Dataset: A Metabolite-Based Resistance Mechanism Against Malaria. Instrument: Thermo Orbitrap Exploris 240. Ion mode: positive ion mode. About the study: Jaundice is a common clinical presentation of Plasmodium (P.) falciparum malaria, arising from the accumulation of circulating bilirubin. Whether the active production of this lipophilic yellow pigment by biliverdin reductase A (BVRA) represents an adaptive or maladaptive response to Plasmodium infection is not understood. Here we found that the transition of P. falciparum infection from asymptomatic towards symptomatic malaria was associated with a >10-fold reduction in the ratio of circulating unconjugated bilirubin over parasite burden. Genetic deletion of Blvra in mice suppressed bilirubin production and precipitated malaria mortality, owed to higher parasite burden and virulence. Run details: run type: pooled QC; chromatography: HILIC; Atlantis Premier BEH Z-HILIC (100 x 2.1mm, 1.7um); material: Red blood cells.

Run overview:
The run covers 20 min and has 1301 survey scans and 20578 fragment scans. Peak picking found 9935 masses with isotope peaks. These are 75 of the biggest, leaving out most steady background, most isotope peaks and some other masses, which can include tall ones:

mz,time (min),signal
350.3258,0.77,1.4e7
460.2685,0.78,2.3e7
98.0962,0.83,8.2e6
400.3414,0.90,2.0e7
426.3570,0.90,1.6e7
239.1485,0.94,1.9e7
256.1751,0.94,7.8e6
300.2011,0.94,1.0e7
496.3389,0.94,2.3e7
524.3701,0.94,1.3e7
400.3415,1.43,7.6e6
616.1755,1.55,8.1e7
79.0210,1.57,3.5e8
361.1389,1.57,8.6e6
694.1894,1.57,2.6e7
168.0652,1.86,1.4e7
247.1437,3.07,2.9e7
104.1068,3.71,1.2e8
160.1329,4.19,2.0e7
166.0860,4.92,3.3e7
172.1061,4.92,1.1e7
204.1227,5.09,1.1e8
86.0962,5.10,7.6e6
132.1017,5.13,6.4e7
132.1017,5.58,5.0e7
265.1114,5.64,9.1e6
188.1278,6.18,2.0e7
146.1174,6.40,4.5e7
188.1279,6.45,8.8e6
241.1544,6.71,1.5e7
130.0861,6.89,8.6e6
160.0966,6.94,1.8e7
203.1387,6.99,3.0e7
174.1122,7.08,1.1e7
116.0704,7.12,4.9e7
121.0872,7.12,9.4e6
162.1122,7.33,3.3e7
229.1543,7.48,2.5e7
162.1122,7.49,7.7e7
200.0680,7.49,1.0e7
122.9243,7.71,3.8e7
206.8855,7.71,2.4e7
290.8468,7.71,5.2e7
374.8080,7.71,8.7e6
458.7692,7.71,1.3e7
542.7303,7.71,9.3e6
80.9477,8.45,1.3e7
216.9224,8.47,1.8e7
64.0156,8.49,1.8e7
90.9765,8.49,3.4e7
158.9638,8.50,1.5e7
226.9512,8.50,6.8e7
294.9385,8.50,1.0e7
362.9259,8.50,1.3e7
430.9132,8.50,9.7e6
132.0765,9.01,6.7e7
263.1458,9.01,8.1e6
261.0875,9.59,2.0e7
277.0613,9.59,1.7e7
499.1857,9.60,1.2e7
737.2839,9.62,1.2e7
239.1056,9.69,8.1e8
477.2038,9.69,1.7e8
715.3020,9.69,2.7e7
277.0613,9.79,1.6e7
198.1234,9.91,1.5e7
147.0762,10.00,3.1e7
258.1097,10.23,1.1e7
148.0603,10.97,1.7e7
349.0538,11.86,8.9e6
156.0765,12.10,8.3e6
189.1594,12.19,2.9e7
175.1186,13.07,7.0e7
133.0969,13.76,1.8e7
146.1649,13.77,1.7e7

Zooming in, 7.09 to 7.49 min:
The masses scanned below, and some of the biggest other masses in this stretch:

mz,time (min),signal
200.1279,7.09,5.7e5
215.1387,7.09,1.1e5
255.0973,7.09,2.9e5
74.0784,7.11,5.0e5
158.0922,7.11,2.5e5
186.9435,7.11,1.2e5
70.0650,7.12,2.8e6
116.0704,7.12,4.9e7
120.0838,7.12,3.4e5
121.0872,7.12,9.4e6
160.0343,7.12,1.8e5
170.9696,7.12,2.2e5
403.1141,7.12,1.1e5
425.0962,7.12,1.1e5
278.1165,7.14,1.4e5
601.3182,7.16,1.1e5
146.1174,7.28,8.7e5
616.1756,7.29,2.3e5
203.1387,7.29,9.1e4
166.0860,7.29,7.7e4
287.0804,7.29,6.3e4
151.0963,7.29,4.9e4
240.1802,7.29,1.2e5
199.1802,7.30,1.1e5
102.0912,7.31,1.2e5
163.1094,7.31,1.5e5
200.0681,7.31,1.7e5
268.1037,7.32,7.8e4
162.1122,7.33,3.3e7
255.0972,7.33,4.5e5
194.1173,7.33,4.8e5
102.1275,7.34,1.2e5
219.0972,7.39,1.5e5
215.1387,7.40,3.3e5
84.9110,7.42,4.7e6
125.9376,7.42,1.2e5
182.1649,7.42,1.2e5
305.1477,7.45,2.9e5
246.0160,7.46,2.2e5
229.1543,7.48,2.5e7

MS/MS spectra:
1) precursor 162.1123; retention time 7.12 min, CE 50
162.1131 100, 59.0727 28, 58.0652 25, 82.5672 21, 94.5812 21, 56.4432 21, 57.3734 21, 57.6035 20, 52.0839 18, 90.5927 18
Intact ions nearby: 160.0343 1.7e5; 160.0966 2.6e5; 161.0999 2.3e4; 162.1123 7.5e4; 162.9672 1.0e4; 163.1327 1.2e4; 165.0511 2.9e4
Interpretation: Ion formula C7H16NO3+; adduct and structure open.

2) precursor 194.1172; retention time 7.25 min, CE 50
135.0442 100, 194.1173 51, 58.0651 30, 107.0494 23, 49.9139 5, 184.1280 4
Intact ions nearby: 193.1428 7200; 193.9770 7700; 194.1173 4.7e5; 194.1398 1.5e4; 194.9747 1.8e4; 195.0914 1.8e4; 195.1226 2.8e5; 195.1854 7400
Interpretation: Precursor loses C3H9N to 135.0442. Small ions: 107.0494 C7H7O+, 58.0651 C3H8N+.

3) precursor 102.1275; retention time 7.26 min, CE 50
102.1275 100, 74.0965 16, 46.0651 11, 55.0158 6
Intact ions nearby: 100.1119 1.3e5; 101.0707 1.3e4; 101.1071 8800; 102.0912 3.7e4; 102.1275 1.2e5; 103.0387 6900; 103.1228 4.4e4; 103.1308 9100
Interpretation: [M+H]+ of C6H15N; best candidate, uncertain: Triethylamine, CCN(CC)CC. (p = 0.51).
Chance of each structure for C6H15N [M+H]+: Triethylamine, CCN(CC)CC: 0.51 | hexylamine, CCCCCCN: 0.08 | other: 0.41
Annotated peaks: 102.1275 C6H16N+ (precursor) | 74.0965 C4H12N+ loss of C2H4 | 46.0651 C2H8N+ loss of C4H8

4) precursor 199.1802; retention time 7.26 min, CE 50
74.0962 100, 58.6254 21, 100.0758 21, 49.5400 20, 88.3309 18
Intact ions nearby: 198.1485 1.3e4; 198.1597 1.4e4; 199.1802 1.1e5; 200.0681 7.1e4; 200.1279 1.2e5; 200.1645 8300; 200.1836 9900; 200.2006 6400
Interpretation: Ion C11H23N2O+, likely [M+H]+ of C11H22N2O; structure open. (p = 0.89).
Chance of each structure for C11H22N2O [M+H]+: 3-cyclohexyl-1,1-diethylurea, CCN(CC)C(=O)NC1CCCCC1: 0.21 | other: 0.79
Annotated peaks: 100.0758 C5H10NO+ loss of C6H13N | 74.0962 C4H12N+

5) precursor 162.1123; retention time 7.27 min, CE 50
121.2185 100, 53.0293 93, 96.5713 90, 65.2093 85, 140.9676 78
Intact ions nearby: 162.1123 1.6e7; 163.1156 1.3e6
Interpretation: Ion formula C7H16NO3+; adduct and structure open. This ion alone may not settle the call. Some main peaks are unassigned, so the spectrum may be mixed.

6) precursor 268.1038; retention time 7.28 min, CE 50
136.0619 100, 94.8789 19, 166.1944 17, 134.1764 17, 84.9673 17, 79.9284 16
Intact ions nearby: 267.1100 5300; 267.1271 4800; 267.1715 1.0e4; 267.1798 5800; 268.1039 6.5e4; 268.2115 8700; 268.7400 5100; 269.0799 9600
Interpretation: Ion C10H14N5O4+, likely [M+H]+ of C10H13N5O4; structure open. This scan alone may not settle the call. (p = 0.79).
Chance of each structure for C10H13N5O4 [M+H]+: Adenosine, Nc1ncnc2c1ncn2C1OC(CO)C(O)C1O: 0.39 | 2-(hydroxymethyl)-5-(2-imino-1H-purin-9-yl)oxolane-3,4-diol, N=c1nc2c(c[nH]1)ncn2C1OC(CO)C(O)C1O: 0.06 | other: 0.55
Annotated peaks: 136.0619 C5H6N5+

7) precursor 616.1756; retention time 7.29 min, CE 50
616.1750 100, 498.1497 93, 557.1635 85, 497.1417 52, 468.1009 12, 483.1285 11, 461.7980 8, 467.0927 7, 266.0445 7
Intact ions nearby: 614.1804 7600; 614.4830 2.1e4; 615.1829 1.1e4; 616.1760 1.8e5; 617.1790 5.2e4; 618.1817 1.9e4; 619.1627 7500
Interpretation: Formula candidates: C28H30N3O13+, score 0.19.

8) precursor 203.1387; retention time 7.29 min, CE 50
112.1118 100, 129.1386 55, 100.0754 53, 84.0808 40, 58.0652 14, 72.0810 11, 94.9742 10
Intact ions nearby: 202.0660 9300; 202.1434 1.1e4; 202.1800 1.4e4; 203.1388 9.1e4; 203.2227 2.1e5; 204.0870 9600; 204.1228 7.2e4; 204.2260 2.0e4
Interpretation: [M+H]+ of C9H18N2O3; best candidate, uncertain: N-Acetylisoputreanine, CC(=O)NCCCNCCCC(=O)O. (p = 0.55) The spectrum may be mixed.
Chance of each structure for C9H18N2O3 [M+H]+: N-Acetylisoputreanine, CC(=O)NCCCNCCCC(=O)O: 0.55 | other: 0.45
Annotated peaks: 129.1386 C7H17N2+ loss of C2H2O3 | 112.1118 C7H14N+ loss of C2H5NO3 | 100.0754 C5H10NO+ | 84.0808 C5H10N+ | 72.0810 C4H10N+ | 58.0652 C3H8N+

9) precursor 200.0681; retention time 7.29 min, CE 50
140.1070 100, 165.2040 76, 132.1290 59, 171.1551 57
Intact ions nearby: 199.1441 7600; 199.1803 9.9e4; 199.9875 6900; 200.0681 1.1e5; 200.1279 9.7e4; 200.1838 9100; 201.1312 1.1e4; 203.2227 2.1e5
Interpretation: Ion formula probably C7H15KNO3+. This ion alone may not settle the call. The spectrum may be mixed.

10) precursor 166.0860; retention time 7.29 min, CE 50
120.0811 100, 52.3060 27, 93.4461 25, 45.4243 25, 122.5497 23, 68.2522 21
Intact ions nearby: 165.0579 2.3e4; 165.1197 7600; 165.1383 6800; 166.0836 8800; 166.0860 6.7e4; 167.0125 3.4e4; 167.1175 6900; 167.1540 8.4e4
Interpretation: Ion formula C9H12NO2+; adduct and structure open. This scan alone may not settle the call. Some main peaks are unassigned, so the spectrum may be mixed.

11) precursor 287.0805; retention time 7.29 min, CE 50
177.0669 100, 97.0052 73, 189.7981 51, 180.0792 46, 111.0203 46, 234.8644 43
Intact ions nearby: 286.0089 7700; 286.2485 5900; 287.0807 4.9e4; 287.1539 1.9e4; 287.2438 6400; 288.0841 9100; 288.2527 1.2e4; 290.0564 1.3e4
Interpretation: [M+H]+ of C9H20O6P2; best candidate, uncertain: CCC1(COP(C)(=O)OC)COP(C)(=O)OC1. This scan alone may not settle the call. (p = 0.51).
Chance of each structure for C9H20O6P2 [M+H]+: CCC1(COP(C)(=O)OC)COP(C)(=O)OC1: 0.51 | other: 0.49
Annotated peaks: 177.0669 C7H14O3P+ | 111.0203 C2H8O3P+ | 97.0052 CH6O3P+

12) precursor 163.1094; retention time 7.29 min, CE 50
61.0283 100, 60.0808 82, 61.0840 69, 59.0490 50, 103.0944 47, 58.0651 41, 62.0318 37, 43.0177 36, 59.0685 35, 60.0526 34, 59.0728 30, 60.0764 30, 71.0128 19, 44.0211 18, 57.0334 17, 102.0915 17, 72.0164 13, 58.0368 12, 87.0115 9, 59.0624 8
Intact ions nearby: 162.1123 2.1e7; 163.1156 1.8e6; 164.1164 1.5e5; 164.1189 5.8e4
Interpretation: Small ions: 102.0915 C5H12NO+, 61.0283 C2H5O2+, 60.0808 C3H10N+, 59.0490 C3H7O+, 58.0651 C3H8N+, 57.0334 C3H5O+, 43.0177 C2H3O+. The spectrum may be mixed.

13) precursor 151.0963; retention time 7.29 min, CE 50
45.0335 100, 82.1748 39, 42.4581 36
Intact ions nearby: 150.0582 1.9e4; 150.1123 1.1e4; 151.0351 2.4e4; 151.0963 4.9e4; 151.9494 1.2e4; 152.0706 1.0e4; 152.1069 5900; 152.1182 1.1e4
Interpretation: Ion formula C6H15O4+; adduct and structure open. This scan alone may not settle the call. (p = 0.98).
Chance of each structure for C6H14O4 [M+H]+: Triethylene glycol, OCCOCCOCCO: 0.23 | 2,4-dimethoxybutane-1,3-diol, COCC(O)C(CO)OC: 0.04 | other: 0.73
Annotated peaks: 45.0335 C2H5O+

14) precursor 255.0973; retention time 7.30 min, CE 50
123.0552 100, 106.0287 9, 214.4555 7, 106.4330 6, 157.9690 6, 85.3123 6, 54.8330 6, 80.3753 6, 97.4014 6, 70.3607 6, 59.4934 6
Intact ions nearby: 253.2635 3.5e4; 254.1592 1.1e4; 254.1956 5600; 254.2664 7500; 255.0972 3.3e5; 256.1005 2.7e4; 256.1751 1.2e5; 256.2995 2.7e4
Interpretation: Ion formula C11H15N2O5+; adduct and structure open. (p = 0.95).
Annotated peaks: 123.0552 C6H7N2O+ | 106.0287 C6H4NO+

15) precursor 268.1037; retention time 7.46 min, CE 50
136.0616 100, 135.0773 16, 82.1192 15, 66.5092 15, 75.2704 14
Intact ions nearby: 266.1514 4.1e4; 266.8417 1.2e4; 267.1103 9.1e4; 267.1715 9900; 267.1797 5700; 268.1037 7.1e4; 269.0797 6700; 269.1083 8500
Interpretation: Ion formula C10H14N5O4+; adduct and structure open. This scan alone may not settle the call. (p = 0.95).
Chance of each structure for C10H13N5O4 [M+H]+: 2-(hydroxymethyl)-5-(2-imino-1H-purin-9-yl)oxolane-3,4-diol, N=c1nc2c(c[nH]1)ncn2C1OC(CO)C(O)C1O: 0.12 | 2-(6-aminopurin-9-yl)oxane-3,4,5-triol, Nc1ncnc2c1ncn2C1OCC(O)C(O)C1O: 0.05 | Adenosine, Nc1ncnc2c1ncn2C1OC(CO)C(O)C1O: 0.04 | other: 0.79
Annotated peaks: 136.0616 C5H6N5+ | 135.0773 C4H11N2O3+

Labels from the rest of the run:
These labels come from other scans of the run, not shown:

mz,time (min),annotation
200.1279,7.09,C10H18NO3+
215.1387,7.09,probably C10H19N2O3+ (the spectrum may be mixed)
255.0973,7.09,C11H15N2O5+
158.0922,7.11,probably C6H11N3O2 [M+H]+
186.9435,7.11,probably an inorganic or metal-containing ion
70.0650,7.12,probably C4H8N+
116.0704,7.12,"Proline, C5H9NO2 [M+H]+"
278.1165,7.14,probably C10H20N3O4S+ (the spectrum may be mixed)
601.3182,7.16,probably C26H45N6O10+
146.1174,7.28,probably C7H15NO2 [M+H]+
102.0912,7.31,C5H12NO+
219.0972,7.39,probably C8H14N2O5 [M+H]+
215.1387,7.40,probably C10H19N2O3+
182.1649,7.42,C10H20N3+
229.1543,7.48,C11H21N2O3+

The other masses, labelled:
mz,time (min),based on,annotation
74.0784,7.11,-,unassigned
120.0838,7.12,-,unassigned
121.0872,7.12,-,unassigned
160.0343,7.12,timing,probably [M+2Na-H]+ of the molecule that gives 116.0704 (Proline)
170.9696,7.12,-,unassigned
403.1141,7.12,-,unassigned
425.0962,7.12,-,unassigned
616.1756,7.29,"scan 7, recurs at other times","unassigned (perhaps background, or a peak's tail)"
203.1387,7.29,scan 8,"tentatively N-Acetylisoputreanine, C9H18N2O3 [M+H]+ (the spectrum may be mixed)"
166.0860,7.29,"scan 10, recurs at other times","probably C9H12NO2+ (the spectrum may be mixed) (perhaps background, or a peak's tail)"
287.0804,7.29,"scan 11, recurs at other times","tentatively CCC1(COP(C)(=O)OC)COP(C)(=O)OC1, C9H20O6P2 [M+H]+, usually a lab contaminant (perhaps background, or a peak's tail)"
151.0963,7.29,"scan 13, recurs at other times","probably C6H15O4+ (perhaps background, or a peak's tail)"
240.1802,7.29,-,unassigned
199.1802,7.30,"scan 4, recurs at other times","probably C11H22N2O [M+H]+ (perhaps background, or a peak's tail)"
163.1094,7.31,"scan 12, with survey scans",probably an isotope peak of 162.1122
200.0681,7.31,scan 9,tentatively C7H15KNO3+ (the spectrum may be mixed)
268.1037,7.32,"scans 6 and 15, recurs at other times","probably C10H13N5O4 [M+H]+ (perhaps background, or a peak's tail)"
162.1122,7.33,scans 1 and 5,probably C7H16NO3+
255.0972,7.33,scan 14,C11H15N2O5+
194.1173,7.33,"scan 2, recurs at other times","unassigned (perhaps background, or a peak's tail)"
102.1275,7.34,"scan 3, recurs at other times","tentatively Triethylamine, C6H15N [M+H]+, usually a lab contaminant (perhaps background, or a peak's tail)"
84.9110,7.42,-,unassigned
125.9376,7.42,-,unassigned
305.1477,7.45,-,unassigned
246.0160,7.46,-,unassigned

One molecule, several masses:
- At 7.12 min, 2 masses probably come from one molecule, Proline (C5H9NO2): 116.0704 [M+H]+ and 160.0343 [M+2Na-H]+.